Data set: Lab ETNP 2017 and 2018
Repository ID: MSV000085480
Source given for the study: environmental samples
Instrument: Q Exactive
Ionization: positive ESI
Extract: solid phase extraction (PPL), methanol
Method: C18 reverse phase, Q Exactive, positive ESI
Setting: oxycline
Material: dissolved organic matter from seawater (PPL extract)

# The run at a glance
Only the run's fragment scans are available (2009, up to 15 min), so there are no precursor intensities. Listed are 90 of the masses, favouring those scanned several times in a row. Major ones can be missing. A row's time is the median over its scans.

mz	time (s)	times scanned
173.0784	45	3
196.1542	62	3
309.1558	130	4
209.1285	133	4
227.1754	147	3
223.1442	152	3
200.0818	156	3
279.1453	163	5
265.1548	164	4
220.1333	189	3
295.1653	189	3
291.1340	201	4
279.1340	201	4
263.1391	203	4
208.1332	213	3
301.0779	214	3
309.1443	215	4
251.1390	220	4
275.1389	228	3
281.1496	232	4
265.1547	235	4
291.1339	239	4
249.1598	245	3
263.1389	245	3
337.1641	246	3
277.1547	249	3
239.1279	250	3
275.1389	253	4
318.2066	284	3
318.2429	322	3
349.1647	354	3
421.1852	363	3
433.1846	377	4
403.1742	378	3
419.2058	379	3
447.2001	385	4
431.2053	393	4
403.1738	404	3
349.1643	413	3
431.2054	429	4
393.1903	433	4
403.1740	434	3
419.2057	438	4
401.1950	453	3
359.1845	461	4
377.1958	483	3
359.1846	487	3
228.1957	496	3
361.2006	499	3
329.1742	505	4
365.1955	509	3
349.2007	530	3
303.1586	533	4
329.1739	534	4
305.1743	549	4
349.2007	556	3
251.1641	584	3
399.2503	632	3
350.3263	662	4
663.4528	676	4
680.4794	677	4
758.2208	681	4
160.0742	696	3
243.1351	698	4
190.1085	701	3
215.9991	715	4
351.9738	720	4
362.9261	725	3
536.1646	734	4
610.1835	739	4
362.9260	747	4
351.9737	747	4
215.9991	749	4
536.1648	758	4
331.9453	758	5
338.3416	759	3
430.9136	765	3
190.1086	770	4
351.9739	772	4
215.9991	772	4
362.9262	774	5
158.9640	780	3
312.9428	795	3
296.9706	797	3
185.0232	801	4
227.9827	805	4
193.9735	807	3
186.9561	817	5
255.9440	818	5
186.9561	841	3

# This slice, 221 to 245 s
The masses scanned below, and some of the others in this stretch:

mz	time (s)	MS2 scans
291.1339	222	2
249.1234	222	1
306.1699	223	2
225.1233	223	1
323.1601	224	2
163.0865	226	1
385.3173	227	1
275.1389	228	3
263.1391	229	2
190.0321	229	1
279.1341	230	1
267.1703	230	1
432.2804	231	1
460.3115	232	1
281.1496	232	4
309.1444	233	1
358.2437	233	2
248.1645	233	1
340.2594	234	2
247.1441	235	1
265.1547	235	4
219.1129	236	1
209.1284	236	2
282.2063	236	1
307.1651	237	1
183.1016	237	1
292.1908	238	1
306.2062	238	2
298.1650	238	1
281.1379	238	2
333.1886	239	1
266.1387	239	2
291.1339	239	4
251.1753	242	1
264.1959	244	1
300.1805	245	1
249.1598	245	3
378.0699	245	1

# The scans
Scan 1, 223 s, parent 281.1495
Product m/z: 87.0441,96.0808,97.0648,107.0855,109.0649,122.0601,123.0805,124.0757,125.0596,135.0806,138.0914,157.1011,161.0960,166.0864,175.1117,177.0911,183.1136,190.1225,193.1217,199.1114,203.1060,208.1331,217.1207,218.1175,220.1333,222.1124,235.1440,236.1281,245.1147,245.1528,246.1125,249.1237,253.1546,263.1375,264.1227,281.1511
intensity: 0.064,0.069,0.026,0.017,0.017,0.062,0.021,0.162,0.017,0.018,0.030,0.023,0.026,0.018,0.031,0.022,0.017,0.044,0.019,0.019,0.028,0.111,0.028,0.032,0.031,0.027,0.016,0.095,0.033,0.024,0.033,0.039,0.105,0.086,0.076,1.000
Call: The ion is C14H21N2O4+. (p = 0.91).
Peaks: 87.0441 C4H7O2+; 96.0808 C6H10N+; 97.0648 C6H9O+; 107.0855 C8H11+; 109.0649 C7H9O+; 122.0601 C7H8NO+; 123.0805 C8H11O+; 124.0757 C7H10NO+; 125.0596 C7H9O2+; 135.0806 C9H11O+; 138.0914 C8H12NO+; 157.1011 C12H13+; 161.0960 C11H13O+; 166.0864 C9H12NO2+; 175.1117 C12H15O+; 177.0911 C11H13O2+; 183.1136 C9H15N2O2+; 190.1225 C12H16NO+; 193.1217 C12H17O2+; 203.1060 C13H15O2+; 208.1331 C12H18NO2+; 218.1175 C13H16NO2+; 220.1333 C13H18NO2+; 222.1124 C12H16NO3+; 235.1440 C13H19N2O2+; 236.1281 C13H18NO3+; 246.1125 C14H16NO3+; 249.1237 C13H17N2O3+; 253.1546 C13H21N2O3+; 264.1227 C14H18NO4+; 281.1511 precursor

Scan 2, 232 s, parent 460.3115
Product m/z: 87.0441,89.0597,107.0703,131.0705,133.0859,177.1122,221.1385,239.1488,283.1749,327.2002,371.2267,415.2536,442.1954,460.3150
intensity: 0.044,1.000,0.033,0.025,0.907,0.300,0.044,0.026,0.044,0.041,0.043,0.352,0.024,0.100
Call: Tentatively PEG-10EO, CCOCCOCCOCCOCCOCCOCCOCCOCCOCCO (C20H42O10, [M+NH4]+). (p = 0.55).
Ranked candidates for C20H42O10 [M+NH4]+: PEG-10EO, CCOCCOCCOCCOCCOCCOCCOCCOCCOCCO (0.55); something else (0.45)
Peaks: 87.0441 C4H7O2+; 89.0597 C4H9O2+; 133.0859 C6H13O3+; 177.1122 C8H17O4+; 221.1385 C10H21O5+; 283.1749 C12H27O7+; 327.2002 C14H31O8+; 371.2267 C16H35O9+; 415.2536 C18H39O10+; 460.3150 precursor

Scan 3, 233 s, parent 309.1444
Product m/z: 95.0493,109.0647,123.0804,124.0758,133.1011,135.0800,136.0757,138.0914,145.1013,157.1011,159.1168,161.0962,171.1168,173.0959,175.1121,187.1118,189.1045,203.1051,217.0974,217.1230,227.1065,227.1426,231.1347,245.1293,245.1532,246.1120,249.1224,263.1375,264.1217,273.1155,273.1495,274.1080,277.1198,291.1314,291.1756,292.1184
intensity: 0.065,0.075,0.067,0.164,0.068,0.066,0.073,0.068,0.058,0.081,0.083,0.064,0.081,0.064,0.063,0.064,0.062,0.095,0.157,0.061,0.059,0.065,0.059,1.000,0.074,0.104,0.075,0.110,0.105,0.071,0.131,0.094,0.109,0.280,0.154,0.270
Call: Candidate ion formulas, none certain: C15H21N2O5+ 0.88. Top candidate: [M+H]+ of C15H20N2O5. If C15H21N2O5+: assigned product ions: 292.1184 C15H18NO5+, 274.1080 C15H16NO4+, 249.1224 C13H17N2O3+, 246.1120 C14H16NO3+, 245.1293 C14H17N2O2+, 217.1230 C14H17O2+, 217.0974 C12H13N2O2+, 187.1118 C13H15O+, 175.1121 C12H15O+, 173.0959 C12H13O+, 171.1168 C13H15+, 161.0962 C11H13O+, 159.1168 C12H15+, 157.1011 C12H13+, 145.1013 C11H13+, 138.0914 C8H12NO+, 136.0757 C8H10NO+, 135.0800 C9H11O+, 133.1011 C10H13+, 124.0758 C7H10NO+, 123.0804 C8H11O+, 109.0647 C7H9O+, 95.0493 C6H7O+. Mass differences fit NH3 to 292.1184, CH2O2 + H2O to 245.1293.

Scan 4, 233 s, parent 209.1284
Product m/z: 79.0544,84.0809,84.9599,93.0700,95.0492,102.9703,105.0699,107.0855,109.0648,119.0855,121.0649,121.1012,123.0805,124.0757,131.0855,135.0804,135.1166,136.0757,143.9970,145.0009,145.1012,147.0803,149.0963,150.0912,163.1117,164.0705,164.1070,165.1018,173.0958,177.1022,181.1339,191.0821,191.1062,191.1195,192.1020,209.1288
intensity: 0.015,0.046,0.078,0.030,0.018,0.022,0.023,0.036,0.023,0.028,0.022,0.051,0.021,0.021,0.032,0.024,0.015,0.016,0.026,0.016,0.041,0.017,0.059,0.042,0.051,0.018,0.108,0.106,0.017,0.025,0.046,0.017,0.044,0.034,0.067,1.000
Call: Best ion formula, uncertain: C11H17N2O2+. (p = 0.82).
Peaks: 79.0544 C6H7+; 84.0809 C5H10N+; 93.0700 C7H9+; 95.0492 C6H7O+; 105.0699 C8H9+; 107.0855 C8H11+; 109.0648 C7H9O+; 119.0855 C9H11+; 121.0649 C8H9O+; 121.1012 C9H13+; 123.0805 C8H11O+; 124.0757 C7H10NO+; 131.0855 C10H11+; 135.0804 C9H11O+; 135.1166 C10H15+; 136.0757 C8H10NO+; 147.0803 C10H11O+; 149.0963 C10H13O+; 150.0912 C9H12NO+; 164.0705 C9H10NO2+; 164.1070 C10H14NO+; 165.1018 C9H13N2O+; 177.1022 C10H13N2O+; 181.1339 C10H17N2O+; 192.1020 C11H14NO2+; 209.1288 precursor

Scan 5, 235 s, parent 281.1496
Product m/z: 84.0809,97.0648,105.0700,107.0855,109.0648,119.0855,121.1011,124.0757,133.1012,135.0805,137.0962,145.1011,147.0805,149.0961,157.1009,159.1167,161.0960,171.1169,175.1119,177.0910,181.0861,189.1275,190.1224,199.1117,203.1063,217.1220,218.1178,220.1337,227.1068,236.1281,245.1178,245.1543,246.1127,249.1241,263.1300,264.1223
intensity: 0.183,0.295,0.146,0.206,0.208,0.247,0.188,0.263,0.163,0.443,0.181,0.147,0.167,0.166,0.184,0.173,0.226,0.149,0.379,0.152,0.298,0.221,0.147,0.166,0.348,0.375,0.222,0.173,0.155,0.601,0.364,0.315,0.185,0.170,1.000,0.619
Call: Mass differences fit NH3 to 264.1223, CH4O to 249.1241, H2O + NH3 to 246.1127, CH3NO to 236.1281. Small ions: 171.1169 C13H15+, 159.1167 C12H15+, 157.1009 C12H13+, 149.0961 C10H13O+, 145.1011 C11H13+, 137.0962 C9H13O+, 135.0805 C9H11O+, 133.1012 C10H13+, 124.0757 C7H10NO+, 121.1011 C9H13+, 119.0855 C9H11+, 109.0648 C7H9O+, 107.0855 C8H11+, 105.0700 C8H9+, 97.0648 C6H9O+, 84.0809 C5H10N+.

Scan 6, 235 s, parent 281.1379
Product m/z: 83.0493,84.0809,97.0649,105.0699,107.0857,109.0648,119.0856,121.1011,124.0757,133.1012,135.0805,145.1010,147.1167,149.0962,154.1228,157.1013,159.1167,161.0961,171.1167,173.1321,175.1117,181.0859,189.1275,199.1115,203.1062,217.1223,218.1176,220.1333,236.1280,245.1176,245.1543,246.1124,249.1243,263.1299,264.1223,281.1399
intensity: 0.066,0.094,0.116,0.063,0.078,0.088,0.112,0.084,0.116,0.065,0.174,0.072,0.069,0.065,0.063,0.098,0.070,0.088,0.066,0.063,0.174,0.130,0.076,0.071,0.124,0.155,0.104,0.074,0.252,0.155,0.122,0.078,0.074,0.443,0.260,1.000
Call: Mass differences fit 2 H2O to 245.1176, CH2O2 + H2O to 217.1223, C6H10O4 to 135.0805, C6H10O5 to 119.0856. Small ions: 173.1321 C13H17+, 171.1167 C13H15+, 159.1167 C12H15+, 157.1013 C12H13+, 149.0962 C10H13O+, 147.1167 C11H15+, 145.1010 C11H13+, 135.0805 C9H11O+, 133.1012 C10H13+, 124.0757 C7H10NO+, 121.1011 C9H13+, 119.0856 C9H11+, 109.0648 C7H9O+, 107.0857 C8H11+, 105.0699 C8H9+, 97.0649 C6H9O+, 84.0809 C5H10N+, 83.0493 C5H7O+.

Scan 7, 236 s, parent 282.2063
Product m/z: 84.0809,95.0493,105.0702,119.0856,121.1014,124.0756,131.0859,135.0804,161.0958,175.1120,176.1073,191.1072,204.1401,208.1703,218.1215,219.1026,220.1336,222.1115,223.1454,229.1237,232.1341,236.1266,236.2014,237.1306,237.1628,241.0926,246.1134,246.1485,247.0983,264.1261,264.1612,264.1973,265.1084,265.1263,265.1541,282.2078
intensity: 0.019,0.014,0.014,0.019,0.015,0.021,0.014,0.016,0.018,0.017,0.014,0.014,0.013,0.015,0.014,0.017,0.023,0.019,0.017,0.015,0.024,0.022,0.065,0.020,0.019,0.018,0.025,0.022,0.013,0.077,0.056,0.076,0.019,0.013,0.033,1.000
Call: The ion is C16H28NO3+.

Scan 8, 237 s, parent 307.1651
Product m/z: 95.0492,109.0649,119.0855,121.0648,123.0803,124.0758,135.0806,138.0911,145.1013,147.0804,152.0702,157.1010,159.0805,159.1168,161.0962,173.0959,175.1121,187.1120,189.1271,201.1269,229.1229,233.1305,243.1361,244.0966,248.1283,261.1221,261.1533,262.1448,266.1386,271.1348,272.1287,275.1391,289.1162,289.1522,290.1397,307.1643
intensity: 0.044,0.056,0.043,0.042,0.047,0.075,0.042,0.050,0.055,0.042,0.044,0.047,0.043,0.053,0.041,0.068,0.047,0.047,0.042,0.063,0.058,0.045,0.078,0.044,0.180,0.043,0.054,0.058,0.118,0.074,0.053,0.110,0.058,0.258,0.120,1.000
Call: Best ion formula, uncertain: C16H23N2O4+. (p = 0.77).
Peaks: 95.0492 C6H7O+; 109.0649 C7H9O+; 119.0855 C9H11+; 121.0648 C8H9O+; 123.0803 C8H11O+; 124.0758 C7H10NO+; 135.0806 C9H11O+; 138.0911 C8H12NO+; 145.1013 C11H13+; 147.0804 C10H11O+; 152.0702 C8H10NO2+; 157.1010 C12H13+; 159.0805 C11H11O+; 159.1168 C12H15+; 161.0962 C11H13O+; 173.0959 C12H13O+; 175.1121 C12H15O+; 187.1120 C13H15O+; 189.1271 C13H17O+; 201.1269 C14H17O+; 229.1229 C15H17O2+; 244.0966 C14H14NO3+; 248.1283 C14H18NO3+; 262.1448 C15H20NO3+; 266.1386 C14H20NO4+; 272.1287 C16H18NO3+; 275.1391 C15H19N2O3+; 290.1397 C16H20NO4+; 307.1643 precursor

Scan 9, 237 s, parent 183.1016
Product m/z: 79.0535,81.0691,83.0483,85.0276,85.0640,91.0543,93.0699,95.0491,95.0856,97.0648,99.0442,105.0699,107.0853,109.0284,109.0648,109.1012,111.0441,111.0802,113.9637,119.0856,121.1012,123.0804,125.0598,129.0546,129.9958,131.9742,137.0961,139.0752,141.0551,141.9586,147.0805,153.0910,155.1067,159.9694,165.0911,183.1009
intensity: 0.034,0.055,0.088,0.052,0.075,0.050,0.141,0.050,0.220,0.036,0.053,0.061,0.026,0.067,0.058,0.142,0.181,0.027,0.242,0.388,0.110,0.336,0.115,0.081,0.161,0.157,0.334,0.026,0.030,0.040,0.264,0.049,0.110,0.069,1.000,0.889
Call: The ion is C10H15O3+. (p = 1.00).
Peaks: 81.0691 C6H9+; 83.0483 C5H7O+; 85.0276 C4H5O2+; 85.0640 C5H9O+; 91.0543 C7H7+; 93.0699 C7H9+; 95.0491 C6H7O+; 95.0856 C7H11+; 99.0442 C5H7O2+; 105.0699 C8H9+; 109.0284 C6H5O2+; 109.0648 C7H9O+; 109.1012 C8H13+; 111.0441 C6H7O2+; 119.0856 C9H11+; 121.1012 C9H13+; 123.0804 C8H11O+; 125.0598 C7H9O2+; 129.0546 C6H9O3+; 137.0961 C9H13O+; 147.0805 C10H11O+; 153.0910 C9H13O2+; 155.1067 C9H15O2+; 165.0911 C10H13O2+; 183.1009 precursor

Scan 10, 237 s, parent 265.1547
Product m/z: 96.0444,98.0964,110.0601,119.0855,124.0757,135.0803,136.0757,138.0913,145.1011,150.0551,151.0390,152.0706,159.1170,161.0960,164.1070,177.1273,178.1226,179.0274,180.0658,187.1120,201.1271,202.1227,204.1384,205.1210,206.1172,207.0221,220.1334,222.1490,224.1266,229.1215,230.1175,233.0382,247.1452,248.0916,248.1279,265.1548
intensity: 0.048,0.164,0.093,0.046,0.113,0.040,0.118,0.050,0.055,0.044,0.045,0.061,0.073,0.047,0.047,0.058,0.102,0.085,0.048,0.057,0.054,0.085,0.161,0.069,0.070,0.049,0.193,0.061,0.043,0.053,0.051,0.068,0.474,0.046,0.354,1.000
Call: The ion is C14H21N2O3+. (p = 0.98).
Peaks: 96.0444 C5H6NO+; 98.0964 C6H12N+; 110.0601 C6H8NO+; 119.0855 C9H11+; 124.0757 C7H10NO+; 135.0803 C9H11O+; 136.0757 C8H10NO+; 138.0913 C8H12NO+; 145.1011 C11H13+; 150.0551 C8H8NO2+; 151.0390 C8H7O3+; 152.0706 C8H10NO2+; 159.1170 C12H15+; 161.0960 C11H13O+; 164.1070 C10H14NO+; 177.1273 C12H17O+; 178.1226 C11H16NO+; 180.0658 C9H10NO3+; 187.1120 C13H15O+; 202.1227 C13H16NO+; 204.1384 C13H18NO+; 206.1172 C12H16NO2+; 220.1334 C13H18NO2+; 222.1490 C13H20NO2+; 230.1175 C14H16NO2+; 248.1279 C14H18NO3+; 265.1548 precursor

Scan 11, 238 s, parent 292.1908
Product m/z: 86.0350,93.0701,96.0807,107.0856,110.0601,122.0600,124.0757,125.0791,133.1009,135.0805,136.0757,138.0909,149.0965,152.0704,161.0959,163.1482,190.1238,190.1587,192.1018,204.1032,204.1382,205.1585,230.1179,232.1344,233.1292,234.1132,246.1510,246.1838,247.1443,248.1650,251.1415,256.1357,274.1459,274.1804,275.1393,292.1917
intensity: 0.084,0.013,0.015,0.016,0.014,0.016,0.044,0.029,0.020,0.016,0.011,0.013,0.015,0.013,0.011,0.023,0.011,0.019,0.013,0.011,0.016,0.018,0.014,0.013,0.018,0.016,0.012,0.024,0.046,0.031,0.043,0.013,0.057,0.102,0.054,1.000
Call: Best ion formula, uncertain: C17H26NO3+. (p = 0.82).
Peaks: 93.0701 C7H9+; 96.0807 C6H10N+; 107.0856 C8H11+; 110.0601 C6H8NO+; 122.0600 C7H8NO+; 124.0757 C7H10NO+; 133.1009 C10H13+; 135.0805 C9H11O+; 136.0757 C8H10NO+; 138.0909 C8H12NO+; 149.0965 C10H13O+; 152.0704 C8H10NO2+; 161.0959 C11H13O+; 163.1482 C12H19+; 190.1587 C13H20N+; 192.1018 C11H14NO2+; 204.1382 C13H18NO+; 205.1585 C14H21O+; 230.1179 C14H16NO2+; 234.1132 C13H16NO3+; 248.1650 C15H22NO2+; 274.1804 C17H24NO2+; 292.1917 precursor

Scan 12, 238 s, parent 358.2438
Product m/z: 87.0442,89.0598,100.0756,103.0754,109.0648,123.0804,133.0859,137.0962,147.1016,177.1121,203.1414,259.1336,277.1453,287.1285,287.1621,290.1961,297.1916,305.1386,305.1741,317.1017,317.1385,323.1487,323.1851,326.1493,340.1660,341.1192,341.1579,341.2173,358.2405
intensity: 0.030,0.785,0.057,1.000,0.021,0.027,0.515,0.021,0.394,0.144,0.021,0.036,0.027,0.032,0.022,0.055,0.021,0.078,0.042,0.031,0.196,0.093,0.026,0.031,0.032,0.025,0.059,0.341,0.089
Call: Tentatively COCCOCCOCCOCCOCCOCCOCCO (C15H32O8, [M+NH4]+). (p = 0.70).
Ranked candidates for C15H32O8 [M+NH4]+: COCCOCCOCCOCCOCCOCCOCCO (0.70); something else (0.30)
Peaks: 89.0598 C4H9O2+; 103.0754 C5H11O2+; 133.0859 C6H13O3+; 147.1016 C7H15O3+; 177.1121 C8H17O4+; 290.1961 C14H28NO5+; 341.2173 C15H33O8+; 358.2405 precursor

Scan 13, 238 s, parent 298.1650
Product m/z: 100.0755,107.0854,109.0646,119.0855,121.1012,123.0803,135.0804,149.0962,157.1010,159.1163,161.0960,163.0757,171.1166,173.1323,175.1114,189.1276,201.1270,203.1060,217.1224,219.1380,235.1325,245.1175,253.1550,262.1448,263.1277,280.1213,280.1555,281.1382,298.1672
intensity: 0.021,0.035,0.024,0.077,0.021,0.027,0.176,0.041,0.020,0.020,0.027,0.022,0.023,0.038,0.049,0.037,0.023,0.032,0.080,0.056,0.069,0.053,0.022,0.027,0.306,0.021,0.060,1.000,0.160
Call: Ion C15H24NO5+, likely [M+NH4]+ of C15H20O5; structure open. (p = 0.97).
Peaks: 119.0855 C9H11+; 135.0804 C9H11O+; 149.0962 C10H13O+; 175.1114 C12H15O+; 217.1224 C14H17O2+; 219.1380 C14H19O2+; 235.1325 C14H19O3+; 245.1175 C15H17O3+; 263.1277 C15H19O4+; 281.1382 C15H21O5+; 298.1672 precursor

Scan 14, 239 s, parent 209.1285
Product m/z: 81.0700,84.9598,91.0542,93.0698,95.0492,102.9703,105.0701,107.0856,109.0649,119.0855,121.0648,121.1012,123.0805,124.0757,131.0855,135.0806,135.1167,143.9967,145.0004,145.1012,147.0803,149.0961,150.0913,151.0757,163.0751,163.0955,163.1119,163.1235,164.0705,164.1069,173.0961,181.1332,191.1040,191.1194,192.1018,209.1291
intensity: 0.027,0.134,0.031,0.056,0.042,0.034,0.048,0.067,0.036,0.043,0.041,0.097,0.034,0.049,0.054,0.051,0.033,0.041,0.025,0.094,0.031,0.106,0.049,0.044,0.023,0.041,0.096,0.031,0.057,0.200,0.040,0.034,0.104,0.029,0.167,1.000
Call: Best ion formula, uncertain: C11H17N2O2+. (p = 0.88).
Peaks: 81.0700 C6H9+; 91.0542 C7H7+; 93.0698 C7H9+; 95.0492 C6H7O+; 105.0701 C8H9+; 107.0856 C8H11+; 109.0649 C7H9O+; 119.0855 C9H11+; 121.0648 C8H9O+; 121.1012 C9H13+; 123.0805 C8H11O+; 124.0757 C7H10NO+; 131.0855 C10H11+; 135.0806 C9H11O+; 135.1167 C10H15+; 147.0803 C10H11O+; 149.0961 C10H13O+; 150.0913 C9H12NO+; 151.0757 C9H11O2+; 163.0751 C10H11O2+; 163.1235 C10H15N2+; 164.0705 C9H10NO2+; 164.1069 C10H14NO+; 181.1332 C10H17N2O+; 192.1018 C11H14NO2+; 209.1291 precursor

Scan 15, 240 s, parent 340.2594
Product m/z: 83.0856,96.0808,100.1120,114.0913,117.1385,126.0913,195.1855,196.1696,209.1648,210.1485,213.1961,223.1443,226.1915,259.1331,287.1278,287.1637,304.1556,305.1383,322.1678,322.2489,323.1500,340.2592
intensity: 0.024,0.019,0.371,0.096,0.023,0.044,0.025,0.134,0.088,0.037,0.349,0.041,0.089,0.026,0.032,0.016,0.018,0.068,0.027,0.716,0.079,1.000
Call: Ion C18H34N3O3+, likely [M+H]+ of C18H33N3O3; structure open. (p = 0.90).
Ranked candidates for C18H33N3O3 [M+H]+: O=C1CCCCCNC(=O)CCCCC(=O)NCCCCCCN1 (in silico) (0.17); O=C1CCCCCNC(=O)CCCCCNC(=O)CCCCCN1 (0.12); something else (0.71)
Peaks: 100.1120 C6H14N+; 114.0913 C6H12NO+; 126.0913 C7H12NO+; 196.1696 C12H22NO+; 209.1648 C12H21N2O+; 210.1485 C12H20NO2+; 213.1961 C12H25N2O+; 223.1443 C12H19N2O2+; 226.1915 C12H24N3O+; 322.2489 C18H32N3O2+; 340.2592 precursor

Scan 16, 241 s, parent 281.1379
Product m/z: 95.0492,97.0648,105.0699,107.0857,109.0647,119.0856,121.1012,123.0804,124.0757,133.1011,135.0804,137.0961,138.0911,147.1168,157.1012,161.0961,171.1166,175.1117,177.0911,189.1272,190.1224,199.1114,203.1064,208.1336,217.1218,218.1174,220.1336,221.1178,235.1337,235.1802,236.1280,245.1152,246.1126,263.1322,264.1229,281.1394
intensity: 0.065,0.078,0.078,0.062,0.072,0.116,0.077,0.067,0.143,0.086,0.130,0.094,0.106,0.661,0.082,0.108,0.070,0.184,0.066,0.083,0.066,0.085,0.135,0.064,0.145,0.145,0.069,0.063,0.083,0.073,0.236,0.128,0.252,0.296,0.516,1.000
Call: Appears at about the same time as scan 13, and together they fit one molecule, C15H20O5, as [M+NH4]+ there and [M+H]+ here. That would make the ion C15H21O5+.
Peaks: 95.0492 C6H7O+; 97.0648 C6H9O+; 105.0699 C8H9+; 107.0857 C8H11+; 109.0647 C7H9O+; 119.0856 C9H11+; 121.1012 C9H13+; 123.0804 C8H11O+; 133.1011 C10H13+; 135.0804 C9H11O+; 137.0961 C9H13O+; 147.1168 C11H15+; 157.1012 C12H13+; 161.0961 C11H13O+; 171.1166 C13H15+; 175.1117 C12H15O+; 177.0911 C11H13O2+; 189.1272 C13H17O+; 199.1114 C14H15O+; 203.1064 C13H15O2+; 217.1218 C14H17O2+; 221.1178 C13H17O3+; 235.1337 C14H19O3+; 281.1394 precursor

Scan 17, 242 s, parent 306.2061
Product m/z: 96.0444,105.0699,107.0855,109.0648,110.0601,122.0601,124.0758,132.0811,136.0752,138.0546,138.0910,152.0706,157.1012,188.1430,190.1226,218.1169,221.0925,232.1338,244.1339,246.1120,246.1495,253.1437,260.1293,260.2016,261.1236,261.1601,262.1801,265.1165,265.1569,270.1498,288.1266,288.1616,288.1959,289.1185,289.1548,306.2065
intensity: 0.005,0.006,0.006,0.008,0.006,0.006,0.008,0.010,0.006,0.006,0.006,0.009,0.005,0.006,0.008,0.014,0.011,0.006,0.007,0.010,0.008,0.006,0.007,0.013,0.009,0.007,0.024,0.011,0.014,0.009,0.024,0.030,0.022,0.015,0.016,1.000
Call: Ion C18H28NO3+, likely [M+H]+ of C18H27NO3; structure open. (p = 0.71).
Peaks: 96.0444 C5H6NO+; 105.0699 C8H9+; 107.0855 C8H11+; 109.0648 C7H9O+; 110.0601 C6H8NO+; 122.0601 C7H8NO+; 124.0758 C7H10NO+; 132.0811 C9H10N+; 136.0752 C8H10NO+; 138.0546 C7H8NO2+; 138.0910 C8H12NO+; 152.0706 C8H10NO2+; 157.1012 C12H13+; 188.1430 C13H18N+; 190.1226 C12H16NO+; 218.1169 C13H16NO2+; 232.1338 C14H18NO2+; 244.1339 C15H18NO2+; 246.1495 C15H20NO2+; 260.2016 C17H26NO+; 262.1801 C16H24NO2+; 288.1959 C18H26NO2+; 306.2065 precursor

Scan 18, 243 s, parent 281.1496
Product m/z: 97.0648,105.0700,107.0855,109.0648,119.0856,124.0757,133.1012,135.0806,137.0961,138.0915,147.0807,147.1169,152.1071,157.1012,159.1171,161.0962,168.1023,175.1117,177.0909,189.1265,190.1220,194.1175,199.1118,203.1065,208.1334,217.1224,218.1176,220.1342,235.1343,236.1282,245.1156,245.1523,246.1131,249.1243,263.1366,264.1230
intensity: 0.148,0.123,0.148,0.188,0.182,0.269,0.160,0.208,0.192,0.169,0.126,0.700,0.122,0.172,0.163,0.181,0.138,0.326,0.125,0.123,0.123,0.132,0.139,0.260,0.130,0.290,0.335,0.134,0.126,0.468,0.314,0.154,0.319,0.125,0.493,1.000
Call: Mass differences fit NH3 to 264.1230, CH4O to 249.1243, H2O + NH3 to 246.1131, CH3NO to 236.1282. Small ions: 168.1023 C9H14NO2+, 159.1171 C12H15+, 157.1012 C12H13+, 152.1071 C9H14NO+, 147.1169 C11H15+, 138.0915 C8H12NO+, 137.0961 C9H13O+, 135.0806 C9H11O+, 133.1012 C10H13+, 124.0757 C7H10NO+, 119.0856 C9H11+, 109.0648 C7H9O+, 107.0855 C8H11+, 105.0700 C8H9+, 97.0648 C6H9O+.

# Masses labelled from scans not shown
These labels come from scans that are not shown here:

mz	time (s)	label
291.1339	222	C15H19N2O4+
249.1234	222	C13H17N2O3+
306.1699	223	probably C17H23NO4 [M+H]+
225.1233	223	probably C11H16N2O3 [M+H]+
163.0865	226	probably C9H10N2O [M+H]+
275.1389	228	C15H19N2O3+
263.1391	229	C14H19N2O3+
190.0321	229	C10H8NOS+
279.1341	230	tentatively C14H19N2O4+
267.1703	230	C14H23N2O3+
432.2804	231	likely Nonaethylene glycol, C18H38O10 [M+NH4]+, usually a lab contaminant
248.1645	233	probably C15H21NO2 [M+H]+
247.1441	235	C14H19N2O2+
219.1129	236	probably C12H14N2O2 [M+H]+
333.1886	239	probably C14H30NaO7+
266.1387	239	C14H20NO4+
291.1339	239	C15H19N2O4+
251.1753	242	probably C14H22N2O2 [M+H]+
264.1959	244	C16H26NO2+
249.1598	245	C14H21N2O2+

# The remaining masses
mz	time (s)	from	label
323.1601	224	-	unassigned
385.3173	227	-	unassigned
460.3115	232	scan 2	tentatively PEG-10EO, C20H42O10 [M+NH4]+, usually a lab contaminant
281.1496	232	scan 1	C14H21N2O4+
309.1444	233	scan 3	unassigned
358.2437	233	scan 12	tentatively COCCOCCOCCOCCOCCOCCOCCO, C15H32O8 [M+NH4]+, usually a lab contaminant
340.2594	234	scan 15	probably C18H33N3O3 [M+H]+
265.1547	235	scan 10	C14H21N2O3+
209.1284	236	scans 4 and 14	tentatively C11H17N2O2+
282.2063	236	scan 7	probably C16H28NO3+
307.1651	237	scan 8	tentatively C16H23N2O4+
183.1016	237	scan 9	C10H15O3+
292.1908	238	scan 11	tentatively C17H26NO3+
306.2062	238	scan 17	probably C18H27NO3 [M+H]+
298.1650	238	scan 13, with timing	probably [M+NH4]+ of the molecule that gives 281.1379 (C15H20O5)
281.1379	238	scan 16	probably C15H20O5 [M+H]+
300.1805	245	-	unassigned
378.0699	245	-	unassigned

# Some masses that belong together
- At 238 s, 2 masses probably come from one molecule, C15H20O5: 281.1379 [M+H]+ and 298.1650 [M+NH4]+.